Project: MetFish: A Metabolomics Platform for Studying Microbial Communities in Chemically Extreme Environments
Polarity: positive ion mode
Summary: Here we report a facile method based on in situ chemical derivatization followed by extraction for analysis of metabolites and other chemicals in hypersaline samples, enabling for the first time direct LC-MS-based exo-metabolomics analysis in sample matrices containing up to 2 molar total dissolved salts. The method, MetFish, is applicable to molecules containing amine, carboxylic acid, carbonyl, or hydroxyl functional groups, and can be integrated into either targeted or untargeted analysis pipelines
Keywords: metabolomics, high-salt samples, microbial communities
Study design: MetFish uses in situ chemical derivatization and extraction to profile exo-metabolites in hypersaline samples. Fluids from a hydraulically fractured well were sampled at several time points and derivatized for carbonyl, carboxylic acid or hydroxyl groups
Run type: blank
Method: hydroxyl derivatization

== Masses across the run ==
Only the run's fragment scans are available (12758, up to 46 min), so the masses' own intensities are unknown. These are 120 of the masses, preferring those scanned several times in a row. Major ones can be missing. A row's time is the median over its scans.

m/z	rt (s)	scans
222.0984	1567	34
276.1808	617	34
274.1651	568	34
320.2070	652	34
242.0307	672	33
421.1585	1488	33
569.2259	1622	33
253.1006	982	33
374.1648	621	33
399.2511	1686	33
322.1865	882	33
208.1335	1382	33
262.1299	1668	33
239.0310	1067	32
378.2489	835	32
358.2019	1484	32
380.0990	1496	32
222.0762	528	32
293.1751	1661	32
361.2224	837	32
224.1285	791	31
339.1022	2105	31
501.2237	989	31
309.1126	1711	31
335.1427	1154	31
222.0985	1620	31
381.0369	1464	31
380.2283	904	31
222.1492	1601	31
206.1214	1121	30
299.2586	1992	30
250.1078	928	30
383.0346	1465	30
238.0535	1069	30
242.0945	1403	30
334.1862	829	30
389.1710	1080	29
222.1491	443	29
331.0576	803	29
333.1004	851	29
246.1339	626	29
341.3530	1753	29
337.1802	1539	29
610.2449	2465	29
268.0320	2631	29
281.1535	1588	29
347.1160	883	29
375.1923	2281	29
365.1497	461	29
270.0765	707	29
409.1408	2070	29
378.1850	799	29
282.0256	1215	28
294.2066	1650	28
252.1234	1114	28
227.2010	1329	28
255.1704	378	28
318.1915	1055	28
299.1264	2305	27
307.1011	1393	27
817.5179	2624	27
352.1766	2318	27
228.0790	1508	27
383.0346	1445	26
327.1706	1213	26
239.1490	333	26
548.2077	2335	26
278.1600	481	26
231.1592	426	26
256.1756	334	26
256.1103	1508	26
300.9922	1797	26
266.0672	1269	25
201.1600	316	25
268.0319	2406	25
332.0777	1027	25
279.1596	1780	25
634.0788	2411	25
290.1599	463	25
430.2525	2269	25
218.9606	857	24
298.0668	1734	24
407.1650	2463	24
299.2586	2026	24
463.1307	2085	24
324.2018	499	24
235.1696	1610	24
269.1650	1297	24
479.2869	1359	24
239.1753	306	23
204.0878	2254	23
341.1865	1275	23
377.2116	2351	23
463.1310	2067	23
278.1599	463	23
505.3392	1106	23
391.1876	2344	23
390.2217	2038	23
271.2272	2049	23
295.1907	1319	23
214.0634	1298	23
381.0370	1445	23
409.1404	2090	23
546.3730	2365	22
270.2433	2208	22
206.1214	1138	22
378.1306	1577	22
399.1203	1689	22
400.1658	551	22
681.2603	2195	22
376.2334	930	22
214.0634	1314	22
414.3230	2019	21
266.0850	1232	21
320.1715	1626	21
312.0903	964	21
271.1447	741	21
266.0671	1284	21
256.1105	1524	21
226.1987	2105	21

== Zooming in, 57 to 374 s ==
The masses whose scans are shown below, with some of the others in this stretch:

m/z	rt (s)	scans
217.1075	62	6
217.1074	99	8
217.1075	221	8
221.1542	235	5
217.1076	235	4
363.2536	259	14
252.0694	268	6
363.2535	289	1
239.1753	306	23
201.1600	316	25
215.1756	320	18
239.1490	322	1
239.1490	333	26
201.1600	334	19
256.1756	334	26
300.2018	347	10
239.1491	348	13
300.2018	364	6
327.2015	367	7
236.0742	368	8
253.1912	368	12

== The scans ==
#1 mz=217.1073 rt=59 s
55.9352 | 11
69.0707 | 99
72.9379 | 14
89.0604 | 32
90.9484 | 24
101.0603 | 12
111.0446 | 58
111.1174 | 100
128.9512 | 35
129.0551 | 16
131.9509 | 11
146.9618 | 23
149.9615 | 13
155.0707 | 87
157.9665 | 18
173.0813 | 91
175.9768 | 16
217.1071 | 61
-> Ion C10H17O5+, likely [M+H]+ of C10H16O5; structure open. Confidence 0.84.
Fragment ions: m/z 217.1071 C10H17O5+ precursor; m/z 173.0813 C8H13O4+ loss of C2H4O; m/z 155.0707 C8H11O3+ loss of C2H6O2; m/z 129.0551 C6H9O3+ loss of C4H8O2; m/z 111.1174 C8H15+; m/z 111.0446 C6H7O2+; m/z 101.0603 C5H9O2+; m/z 89.0604 C4H9O2+; m/z 69.0707 C5H9+

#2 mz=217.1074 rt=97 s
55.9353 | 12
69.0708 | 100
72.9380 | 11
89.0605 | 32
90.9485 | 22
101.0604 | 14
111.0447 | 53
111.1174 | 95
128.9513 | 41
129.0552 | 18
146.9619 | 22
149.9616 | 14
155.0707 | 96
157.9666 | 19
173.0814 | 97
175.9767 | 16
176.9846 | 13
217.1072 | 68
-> Ion C10H17O5+, likely [M+H]+ of C10H16O5; structure open. Confidence 0.84.
Fragment ions: m/z 217.1072 C10H17O5+ precursor; m/z 173.0814 C8H13O4+ loss of C2H4O; m/z 155.0707 C8H11O3+ loss of C2H6O2; m/z 129.0552 C6H9O3+ loss of C4H8O2; m/z 111.1174 C8H15+; m/z 111.0447 C6H7O2+; m/z 101.0604 C5H9O2+; m/z 89.0605 C4H9O2+; m/z 69.0708 C5H9+

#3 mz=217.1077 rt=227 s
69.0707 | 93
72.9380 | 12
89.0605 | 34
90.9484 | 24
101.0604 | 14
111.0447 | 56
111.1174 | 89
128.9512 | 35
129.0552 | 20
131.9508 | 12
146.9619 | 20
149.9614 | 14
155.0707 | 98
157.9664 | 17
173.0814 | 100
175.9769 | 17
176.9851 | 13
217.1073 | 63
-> Ion C10H17O5+, likely [M+H]+ of C10H16O5; structure open. Confidence 0.84.
Fragment ions: m/z 217.1073 C10H17O5+ precursor; m/z 173.0814 C8H13O4+ loss of C2H4O; m/z 155.0707 C8H11O3+ loss of C2H6O2; m/z 129.0552 C6H9O3+ loss of C4H8O2; m/z 111.1174 C8H15+; m/z 111.0447 C6H7O2+; m/z 101.0604 C5H9O2+; m/z 89.0605 C4H9O2+; m/z 69.0707 C5H9+

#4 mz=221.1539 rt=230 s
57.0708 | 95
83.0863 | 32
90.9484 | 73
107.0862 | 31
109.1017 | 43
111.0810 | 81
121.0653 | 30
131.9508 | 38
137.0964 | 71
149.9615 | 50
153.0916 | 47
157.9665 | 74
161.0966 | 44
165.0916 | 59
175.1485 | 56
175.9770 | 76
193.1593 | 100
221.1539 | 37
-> Ion formula C14H21O2+; adduct and structure open. Confidence 0.91.
Fragment ions: m/z 221.1539 C14H21O2+ precursor; m/z 193.1593 C13H21O+ loss of CO; m/z 175.1485 C13H19+ loss of CH2O2; m/z 165.0916 C10H13O2+ loss of C4H8; m/z 161.0966 C11H13O+ loss of C3H8O; m/z 153.0916 C9H13O2+ loss of C5H8; m/z 137.0964 C9H13O+ loss of C5H8O; m/z 121.0653 C8H9O+; m/z 111.0810 C7H11O+; m/z 109.1017 C8H13+; m/z 107.0862 C8H11+; m/z 83.0863 C6H11+; m/z 57.0708 C4H9+

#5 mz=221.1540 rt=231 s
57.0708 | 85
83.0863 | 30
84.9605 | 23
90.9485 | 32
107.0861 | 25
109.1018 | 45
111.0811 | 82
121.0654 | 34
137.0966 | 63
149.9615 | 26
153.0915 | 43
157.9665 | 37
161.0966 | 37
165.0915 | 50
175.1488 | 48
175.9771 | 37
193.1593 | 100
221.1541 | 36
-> Ion formula C14H21O2+; adduct and structure open. Confidence 1.00.
Fragment ions: m/z 221.1541 C14H21O2+ precursor; m/z 193.1593 C13H21O+ loss of CO; m/z 175.1488 C13H19+ loss of CH2O2; m/z 165.0915 C10H13O2+ loss of C4H8; m/z 161.0966 C11H13O+ loss of C3H8O; m/z 153.0915 C9H13O2+ loss of C5H8; m/z 137.0966 C9H13O+ loss of C5H8O; m/z 121.0654 C8H9O+; m/z 111.0811 C7H11O+; m/z 109.1018 C8H13+; m/z 107.0861 C8H11+; m/z 83.0863 C6H11+; m/z 57.0708 C4H9+

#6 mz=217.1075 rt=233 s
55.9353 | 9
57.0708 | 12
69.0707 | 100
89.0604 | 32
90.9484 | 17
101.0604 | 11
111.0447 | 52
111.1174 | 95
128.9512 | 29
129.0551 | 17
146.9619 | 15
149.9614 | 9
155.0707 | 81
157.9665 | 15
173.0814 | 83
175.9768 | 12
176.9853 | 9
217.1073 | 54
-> Ion C10H17O5+, likely [M+H]+ of C10H16O5; structure open. Confidence 0.85.
Fragment ions: m/z 217.1073 C10H17O5+ precursor; m/z 173.0814 C8H13O4+ loss of C2H4O; m/z 155.0707 C8H11O3+ loss of C2H6O2; m/z 129.0551 C6H9O3+ loss of C4H8O2; m/z 111.1174 C8H15+; m/z 111.0447 C6H7O2+; m/z 101.0604 C5H9O2+; m/z 89.0604 C4H9O2+; m/z 69.0707 C5H9+; m/z 57.0708 C4H9+

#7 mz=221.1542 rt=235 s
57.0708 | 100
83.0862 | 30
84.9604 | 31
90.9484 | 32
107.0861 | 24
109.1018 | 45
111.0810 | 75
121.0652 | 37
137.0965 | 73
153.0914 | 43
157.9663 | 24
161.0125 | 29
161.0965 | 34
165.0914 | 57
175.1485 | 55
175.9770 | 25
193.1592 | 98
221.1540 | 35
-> Ion formula C14H21O2+; adduct and structure open. Confidence 1.00.
Fragment ions: m/z 221.1540 C14H21O2+ precursor; m/z 193.1592 C13H21O+ loss of CO; m/z 175.1485 C13H19+ loss of CH2O2; m/z 165.0914 C10H13O2+ loss of C4H8; m/z 161.0965 C11H13O+ loss of C3H8O; m/z 153.0914 C9H13O2+ loss of C5H8; m/z 137.0965 C9H13O+ loss of C5H8O; m/z 121.0652 C8H9O+; m/z 111.0810 C7H11O+; m/z 109.1018 C8H13+; m/z 107.0861 C8H11+; m/z 83.0862 C6H11+; m/z 57.0708 C4H9+

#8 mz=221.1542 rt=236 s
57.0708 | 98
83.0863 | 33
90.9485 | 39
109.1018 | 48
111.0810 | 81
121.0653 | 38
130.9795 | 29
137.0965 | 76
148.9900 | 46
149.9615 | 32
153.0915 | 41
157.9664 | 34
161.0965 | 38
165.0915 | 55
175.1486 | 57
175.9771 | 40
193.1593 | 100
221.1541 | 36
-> Ion formula C14H21O2+; adduct and structure open. Confidence 1.00.
Fragment ions: m/z 221.1541 C14H21O2+ precursor; m/z 193.1593 C13H21O+ loss of CO; m/z 175.1486 C13H19+ loss of CH2O2; m/z 165.0915 C10H13O2+ loss of C4H8; m/z 161.0965 C11H13O+ loss of C3H8O; m/z 153.0915 C9H13O2+ loss of C5H8; m/z 137.0965 C9H13O+ loss of C5H8O; m/z 121.0653 C8H9O+; m/z 111.0810 C7H11O+; m/z 109.1018 C8H13+; m/z 83.0863 C6H11+; m/z 57.0708 C4H9+

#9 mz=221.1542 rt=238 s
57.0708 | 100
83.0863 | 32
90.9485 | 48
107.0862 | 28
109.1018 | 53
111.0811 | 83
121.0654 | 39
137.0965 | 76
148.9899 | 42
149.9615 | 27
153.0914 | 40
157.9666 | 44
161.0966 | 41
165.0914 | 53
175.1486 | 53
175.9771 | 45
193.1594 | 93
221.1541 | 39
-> Ion formula C14H21O2+; adduct and structure open. Confidence 1.00.
Fragment ions: m/z 221.1541 C14H21O2+ precursor; m/z 193.1594 C13H21O+ loss of CO; m/z 175.1486 C13H19+ loss of CH2O2; m/z 165.0914 C10H13O2+ loss of C4H8; m/z 161.0966 C11H13O+ loss of C3H8O; m/z 153.0914 C9H13O2+ loss of C5H8; m/z 137.0965 C9H13O+ loss of C5H8O; m/z 121.0654 C8H9O+; m/z 111.0811 C7H11O+; m/z 109.1018 C8H13+; m/z 107.0862 C8H11+; m/z 83.0863 C6H11+; m/z 57.0708 C4H9+

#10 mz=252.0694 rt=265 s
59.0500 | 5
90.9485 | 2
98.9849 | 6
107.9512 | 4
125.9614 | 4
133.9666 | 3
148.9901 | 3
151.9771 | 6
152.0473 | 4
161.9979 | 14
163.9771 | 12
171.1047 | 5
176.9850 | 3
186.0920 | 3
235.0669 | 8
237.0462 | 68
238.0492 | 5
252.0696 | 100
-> Ion C12H14NO3S+, likely [M+H]+ of C12H13NO3S; structure open. Confidence 0.98. Class: Naphthalenes.
Structure candidates for C12H13NO3S [M+H]+, most likely first: Dansyl acid, CN(C)c1cccc2c(S(=O)(=O)O)cccc12, p=50%; 5-(dimethylamino)-2-naphthalenesulfonic acid, CN(C)c1cccc2cc(S(=O)(=O)O)ccc12, p=4%; something else, p=46%
Fragment ions: m/z 252.0696 C12H14NO3S+ precursor; m/z 237.0462 C11H11NO3S+•; m/z 235.0669 C12H13NO2S+•; m/z 186.0920 C12H12NO+ loss of H2O2S; m/z 59.0500 C3H7O+

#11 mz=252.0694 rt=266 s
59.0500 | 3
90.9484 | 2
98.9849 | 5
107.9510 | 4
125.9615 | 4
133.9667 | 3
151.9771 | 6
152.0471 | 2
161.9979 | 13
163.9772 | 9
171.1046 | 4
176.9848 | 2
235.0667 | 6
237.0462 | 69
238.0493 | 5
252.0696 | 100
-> Ion C12H14NO3S+, likely [M+H]+ of C12H13NO3S; structure open. Confidence 0.99. Class: Naphthalenes.
Structure candidates for C12H13NO3S [M+H]+, most likely first: Dansyl acid, CN(C)c1cccc2c(S(=O)(=O)O)cccc12, p=50%; 5-(dimethylamino)-2-naphthalenesulfonic acid, CN(C)c1cccc2cc(S(=O)(=O)O)ccc12, p=4%; something else, p=46%
Fragment ions: m/z 252.0696 C12H14NO3S+ precursor; m/z 237.0462 C11H11NO3S+•; m/z 59.0500 C3H7O+

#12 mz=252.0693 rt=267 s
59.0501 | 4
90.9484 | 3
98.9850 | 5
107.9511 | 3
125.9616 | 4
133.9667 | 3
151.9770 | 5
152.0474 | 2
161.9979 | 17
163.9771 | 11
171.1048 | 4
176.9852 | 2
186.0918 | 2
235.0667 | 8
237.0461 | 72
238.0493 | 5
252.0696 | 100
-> Ion C12H14NO3S+, likely [M+H]+ of C12H13NO3S; structure open. Confidence 0.99. Class: Naphthalenes.
Structure candidates for C12H13NO3S [M+H]+, most likely first: Dansyl acid, CN(C)c1cccc2c(S(=O)(=O)O)cccc12, p=50%; 5-(dimethylamino)-2-naphthalenesulfonic acid, CN(C)c1cccc2cc(S(=O)(=O)O)ccc12, p=4%; something else, p=46%
Fragment ions: m/z 252.0696 C12H14NO3S+ precursor; m/z 237.0461 C11H11NO3S+•; m/z 235.0667 C12H13NO2S+•; m/z 59.0501 C3H7O+

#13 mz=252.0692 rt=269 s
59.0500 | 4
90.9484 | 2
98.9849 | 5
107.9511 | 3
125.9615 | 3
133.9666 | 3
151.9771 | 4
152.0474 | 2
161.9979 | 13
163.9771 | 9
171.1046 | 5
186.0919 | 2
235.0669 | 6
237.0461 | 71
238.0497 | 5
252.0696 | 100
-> Ion C12H14NO3S+, likely [M+H]+ of C12H13NO3S; structure open. Confidence 0.99. Class: Naphthalenes.
Structure candidates for C12H13NO3S [M+H]+, most likely first: Dansyl acid, CN(C)c1cccc2c(S(=O)(=O)O)cccc12, p=50%; 5-(dimethylamino)-2-naphthalenesulfonic acid, CN(C)c1cccc2cc(S(=O)(=O)O)ccc12, p=4%; something else, p=46%
Fragment ions: m/z 252.0696 C12H14NO3S+ precursor; m/z 237.0461 C11H11NO3S+•; m/z 59.0500 C3H7O+

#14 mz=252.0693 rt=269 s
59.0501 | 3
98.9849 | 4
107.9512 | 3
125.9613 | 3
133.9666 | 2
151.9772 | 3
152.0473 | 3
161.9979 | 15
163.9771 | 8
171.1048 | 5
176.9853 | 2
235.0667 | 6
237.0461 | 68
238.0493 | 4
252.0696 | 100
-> Ion C12H14NO3S+, likely [M+H]+ of C12H13NO3S; structure open. Confidence 0.99. Class: Naphthalenes.
Structure candidates for C12H13NO3S [M+H]+, most likely first: Dansyl acid, CN(C)c1cccc2c(S(=O)(=O)O)cccc12, p=50%; 5-(dimethylamino)-2-naphthalenesulfonic acid, CN(C)c1cccc2cc(S(=O)(=O)O)ccc12, p=4%; something else, p=46%
Fragment ions: m/z 252.0696 C12H14NO3S+ precursor; m/z 237.0461 C11H11NO3S+•; m/z 59.0501 C3H7O+

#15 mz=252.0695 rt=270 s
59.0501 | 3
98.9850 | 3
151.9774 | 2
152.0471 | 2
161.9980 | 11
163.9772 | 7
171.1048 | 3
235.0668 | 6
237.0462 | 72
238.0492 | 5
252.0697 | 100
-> Ion C12H14NO3S+, likely [M+H]+ of C12H13NO3S; structure open. Confidence 0.99. Class: Naphthalenes.
Structure candidates for C12H13NO3S [M+H]+, most likely first: Dansyl acid, CN(C)c1cccc2c(S(=O)(=O)O)cccc12, p=50%; 5-(dimethylamino)-2-naphthalenesulfonic acid, CN(C)c1cccc2cc(S(=O)(=O)O)ccc12, p=4%; something else, p=46%
Fragment ions: m/z 252.0697 C12H14NO3S+ precursor; m/z 237.0462 C11H11NO3S+•; m/z 59.0501 C3H7O+

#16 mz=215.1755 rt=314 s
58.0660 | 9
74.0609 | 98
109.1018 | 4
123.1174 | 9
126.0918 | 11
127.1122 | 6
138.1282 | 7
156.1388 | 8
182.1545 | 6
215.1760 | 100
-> Ion C11H23N2O2+, likely [M+H]+ of C11H22N2O2; structure open. Confidence 0.98. Class: Piperidines.
Structure candidates for C11H22N2O2 [M+H]+, most likely first: N-(1-hydroxy-2,2,6,6-tetramethylpiperidin-4-yl)acetamide, CC(=O)NC1CC(C)(C)N(O)C(C)(C)C1, p=42%; N-(1-hydroxy-2,2,6,6-tetramethylpiperidin-3-yl)acetamide, CC(=O)NC1CCC(C)(C)N(O)C1(C)C, p=17%; CC(=O)NCC1CC(C)(C)N(O)C1(C)C, p=6%; N-(1-hydroxy-2,2,3,3-tetramethylpiperidin-4-yl)acetamide, CC(=O)NC1CCN(O)C(C)(C)C1(C)C, p=6%; N-(1-hydroxy-2,2,4,6-tetramethylpiperidin-4-yl)acetamide, CC(=O)NC1(C)CC(C)N(O)C(C)(C)C1, p=5%; something else, p=24%
Fragment ions: m/z 215.1760 C11H23N2O2+ precursor; m/z 156.1388 C9H18NO+ loss of C2H5NO; m/z 138.1282 C9H16N+ loss of C2H7NO2; m/z 127.1122 C8H15O+ loss of C3H8N2O; m/z 126.0918 C7H12NO+ loss of C4H11NO; m/z 123.1174 C9H15+ loss of C2H8N2O2; m/z 74.0609 C3H8NO+; m/z 58.0660 C3H8N+

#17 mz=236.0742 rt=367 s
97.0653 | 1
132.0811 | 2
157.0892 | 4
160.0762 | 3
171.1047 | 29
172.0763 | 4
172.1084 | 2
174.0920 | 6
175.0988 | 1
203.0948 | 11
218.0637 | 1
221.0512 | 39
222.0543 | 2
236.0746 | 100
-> Tentatively 5-(dimethylamino)naphthalene-1-sulfinic acid, CN(C)c1cccc2c(S(=O)O)cccc12 (C12H13NO2S, [M+H]+). Confidence 0.54. Class: Naphthalenes.
Structure candidates for C12H13NO2S [M+H]+, most likely first: 5-(dimethylamino)naphthalene-1-sulfinic acid, CN(C)c1cccc2c(S(=O)O)cccc12, p=54%; something else, p=46%
Fragment ions: m/z 236.0746 C12H14NO2S+ precursor; m/z 221.0512 C11H11NO2S+•; m/z 203.0948 C12H13NO2+•; m/z 174.0920 C11H12NO+ loss of CH2OS; m/z 172.0763 C11H10NO+ loss of CH4OS; m/z 171.1047 C12H13N+•; m/z 160.0762 C10H10NO+ loss of C2H4OS; m/z 157.0892 C11H11N+•; m/z 132.0811 C9H10N+

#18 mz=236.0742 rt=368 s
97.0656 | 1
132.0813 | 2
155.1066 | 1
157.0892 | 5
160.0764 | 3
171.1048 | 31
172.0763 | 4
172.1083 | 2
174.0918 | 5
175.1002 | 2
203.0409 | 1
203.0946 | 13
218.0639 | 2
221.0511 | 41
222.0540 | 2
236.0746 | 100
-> Tentatively 5-(dimethylamino)naphthalene-1-sulfinic acid, CN(C)c1cccc2c(S(=O)O)cccc12 (C12H13NO2S, [M+H]+). Confidence 0.54.
Structure candidates for C12H13NO2S [M+H]+, most likely first: 5-(dimethylamino)naphthalene-1-sulfinic acid, CN(C)c1cccc2c(S(=O)O)cccc12, p=54%; something else, p=46%
Fragment ions: m/z 236.0746 C12H14NO2S+ precursor; m/z 221.0511 C11H11NO2S+•; m/z 203.0946 C12H13NO2+•; m/z 174.0918 C11H12NO+ loss of CH2OS; m/z 172.0763 C11H10NO+ loss of CH4OS; m/z 171.1048 C12H13N+•; m/z 160.0764 C10H10NO+ loss of C2H4OS; m/z 157.0892 C11H11N+•; m/z 132.0813 C9H10N+

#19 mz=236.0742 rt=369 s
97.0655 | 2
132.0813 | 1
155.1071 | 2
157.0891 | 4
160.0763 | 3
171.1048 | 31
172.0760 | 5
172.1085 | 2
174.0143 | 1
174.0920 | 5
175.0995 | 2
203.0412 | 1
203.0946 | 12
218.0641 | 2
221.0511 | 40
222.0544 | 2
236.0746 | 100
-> Tentatively 5-(dimethylamino)naphthalene-1-sulfinic acid, CN(C)c1cccc2c(S(=O)O)cccc12 (C12H13NO2S, [M+H]+). Confidence 0.54. Class: Naphthalenes.
Structure candidates for C12H13NO2S [M+H]+, most likely first: 5-(dimethylamino)naphthalene-1-sulfinic acid, CN(C)c1cccc2c(S(=O)O)cccc12, p=54%; something else, p=46%
Fragment ions: m/z 236.0746 C12H14NO2S+ precursor; m/z 221.0511 C11H11NO2S+•; m/z 203.0946 C12H13NO2+•; m/z 174.0920 C11H12NO+ loss of CH2OS; m/z 172.0760 C11H10NO+ loss of CH4OS; m/z 171.1048 C12H13N+•; m/z 160.0763 C10H10NO+ loss of C2H4OS; m/z 157.0891 C11H11N+•; m/z 97.0655 C6H9O+

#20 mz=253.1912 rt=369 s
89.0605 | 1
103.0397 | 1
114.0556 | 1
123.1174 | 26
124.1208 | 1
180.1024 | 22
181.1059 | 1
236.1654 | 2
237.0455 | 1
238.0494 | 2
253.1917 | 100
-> Ion C14H25N2O2+, likely [M+H]+ of C14H24N2O2; structure open. Confidence 0.87.
Structure candidates for C14H24N2O2 [M+H]+, most likely first: 1-(2,2,6,6-tetramethylpiperidin-4-yl)piperidine-2,6-dione, CC1(C)CC(N2C(=O)CCCC2=O)CC(C)(C)N1, p=13%; CC1CC(=O)N(C2CC(C)(C)NC(C)(C)C2)C1=O, p=12%; something else, p=75%
Fragment ions: m/z 253.1917 C14H25N2O2+ precursor; m/z 236.1654 C14H22NO2+ loss of NH3; m/z 180.1024 C10H14NO2+ loss of C4H11N; m/z 123.1174 C9H15+; m/z 114.0556 C5H8NO2+

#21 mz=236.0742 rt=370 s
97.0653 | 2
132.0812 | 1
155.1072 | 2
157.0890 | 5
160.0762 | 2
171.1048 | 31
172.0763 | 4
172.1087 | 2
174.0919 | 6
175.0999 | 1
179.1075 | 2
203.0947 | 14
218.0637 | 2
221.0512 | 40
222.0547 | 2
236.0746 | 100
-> Tentatively 5-(dimethylamino)naphthalene-1-sulfinic acid, CN(C)c1cccc2c(S(=O)O)cccc12 (C12H13NO2S, [M+H]+). Confidence 0.54.
Structure candidates for C12H13NO2S [M+H]+, most likely first: 5-(dimethylamino)naphthalene-1-sulfinic acid, CN(C)c1cccc2c(S(=O)O)cccc12, p=54%; something else, p=46%
Fragment ions: m/z 236.0746 C12H14NO2S+ precursor; m/z 221.0512 C11H11NO2S+•; m/z 203.0947 C12H13NO2+•; m/z 174.0919 C11H12NO+ loss of CH2OS; m/z 172.0763 C11H10NO+ loss of CH4OS; m/z 171.1048 C12H13N+•; m/z 160.0762 C10H10NO+ loss of C2H4OS; m/z 157.0890 C11H11N+•; m/z 97.0653 C6H9O+

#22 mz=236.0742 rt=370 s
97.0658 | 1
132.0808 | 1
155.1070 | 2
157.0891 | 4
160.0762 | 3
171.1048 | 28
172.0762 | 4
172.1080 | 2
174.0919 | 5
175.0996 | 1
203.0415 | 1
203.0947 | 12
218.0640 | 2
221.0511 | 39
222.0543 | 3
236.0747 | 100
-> Tentatively 5-(dimethylamino)naphthalene-1-sulfinic acid, CN(C)c1cccc2c(S(=O)O)cccc12 (C12H13NO2S, [M+H]+). Confidence 0.54. Class: Naphthalenes.
Structure candidates for C12H13NO2S [M+H]+, most likely first: 5-(dimethylamino)naphthalene-1-sulfinic acid, CN(C)c1cccc2c(S(=O)O)cccc12, p=54%; something else, p=46%
Fragment ions: m/z 236.0747 C12H14NO2S+ precursor; m/z 221.0511 C11H11NO2S+•; m/z 218.0640 C12H12NOS+ loss of H2O; m/z 203.0947 C12H13NO2+•; m/z 174.0919 C11H12NO+ loss of CH2OS; m/z 172.0762 C11H10NO+ loss of CH4OS; m/z 171.1048 C12H13N+•; m/z 160.0762 C10H10NO+ loss of C2H4OS; m/z 157.0891 C11H11N+•

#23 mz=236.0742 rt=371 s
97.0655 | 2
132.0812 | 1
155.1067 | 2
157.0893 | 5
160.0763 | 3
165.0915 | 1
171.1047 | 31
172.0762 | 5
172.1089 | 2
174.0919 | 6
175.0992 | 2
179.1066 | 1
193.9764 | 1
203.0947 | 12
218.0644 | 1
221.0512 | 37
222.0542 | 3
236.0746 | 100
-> Tentatively 5-(dimethylamino)naphthalene-1-sulfinic acid, CN(C)c1cccc2c(S(=O)O)cccc12 (C12H13NO2S, [M+H]+). Confidence 0.54. Class: Naphthalenes.
Structure candidates for C12H13NO2S [M+H]+, most likely first: 5-(dimethylamino)naphthalene-1-sulfinic acid, CN(C)c1cccc2c(S(=O)O)cccc12, p=54%; something else, p=46%
Fragment ions: m/z 236.0746 C12H14NO2S+ precursor; m/z 221.0512 C11H11NO2S+•; m/z 203.0947 C12H13NO2+•; m/z 174.0919 C11H12NO+ loss of CH2OS; m/z 172.0762 C11H10NO+ loss of CH4OS; m/z 171.1047 C12H13N+•; m/z 160.0763 C10H10NO+ loss of C2H4OS; m/z 157.0893 C11H11N+•; m/z 97.0655 C6H9O+

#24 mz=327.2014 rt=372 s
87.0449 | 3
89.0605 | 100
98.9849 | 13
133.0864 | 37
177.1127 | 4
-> Best structure, with high confidence: heptaethylene glycol, OCCOCCOCCOCCOCCOCCOCCO (C14H30O8, [M+H]+). Confidence 0.99. Class: Organooxygen compounds.
Structure candidates for C14H30O8 [M+H]+, most likely first: heptaethylene glycol, OCCOCCOCCOCCOCCOCCOCCO, p=99%; something else, p=1%
Fragment ions: m/z 133.0864 C6H13O3+ (*CCOCCOCCO); m/z 89.0605 C4H9O2+ (*CCOCCO)

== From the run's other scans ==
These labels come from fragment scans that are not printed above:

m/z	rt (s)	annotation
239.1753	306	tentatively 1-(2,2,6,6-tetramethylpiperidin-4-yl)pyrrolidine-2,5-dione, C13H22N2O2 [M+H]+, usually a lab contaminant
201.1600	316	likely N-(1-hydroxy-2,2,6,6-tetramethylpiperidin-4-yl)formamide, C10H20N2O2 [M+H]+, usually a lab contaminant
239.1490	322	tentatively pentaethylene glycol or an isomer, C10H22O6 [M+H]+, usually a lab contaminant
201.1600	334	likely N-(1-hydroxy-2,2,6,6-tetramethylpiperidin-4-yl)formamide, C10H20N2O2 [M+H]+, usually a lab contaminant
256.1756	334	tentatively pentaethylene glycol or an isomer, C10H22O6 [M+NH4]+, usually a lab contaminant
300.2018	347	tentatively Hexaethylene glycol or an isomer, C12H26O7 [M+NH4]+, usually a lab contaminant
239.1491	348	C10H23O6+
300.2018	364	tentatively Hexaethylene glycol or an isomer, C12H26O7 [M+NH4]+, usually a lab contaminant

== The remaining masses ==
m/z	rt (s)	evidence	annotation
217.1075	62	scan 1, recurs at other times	probably C10H16O5 [M+H]+ (perhaps background, or a peak's tail)
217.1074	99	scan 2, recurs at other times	probably C10H16O5 [M+H]+ (perhaps background, or a peak's tail)
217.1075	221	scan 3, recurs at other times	probably C10H16O5 [M+H]+ (perhaps background, or a peak's tail)
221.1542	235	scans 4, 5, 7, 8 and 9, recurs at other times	C14H21O2+ (perhaps background, or a peak's tail)
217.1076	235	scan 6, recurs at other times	probably C10H16O5 [M+H]+ (perhaps background, or a peak's tail)
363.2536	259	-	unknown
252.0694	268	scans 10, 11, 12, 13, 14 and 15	probably C12H13NO3S [M+H]+
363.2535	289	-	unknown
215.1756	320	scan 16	probably C11H22N2O2 [M+H]+
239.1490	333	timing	probably [M+H]+ of the molecule that gives 256.1756 (tentatively pentaethylene glycol or an isomer), usually a lab contaminant
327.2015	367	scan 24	heptaethylene glycol, C14H30O8 [M+H]+, usually a lab contaminant
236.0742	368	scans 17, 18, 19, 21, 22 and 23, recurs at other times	tentatively 5-(dimethylamino)naphthalene-1-sulfinic acid, C12H13NO2S [M+H]+ (perhaps background, or a peak's tail)
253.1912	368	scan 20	probably C14H24N2O2 [M+H]+

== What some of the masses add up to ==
- At 334 s, 2 masses probably come from one molecule, tentatively pentaethylene glycol or an isomer (C10H22O6), usually a lab contaminant: 256.1756 [M+NH4]+ and 239.1490 [M+H]+.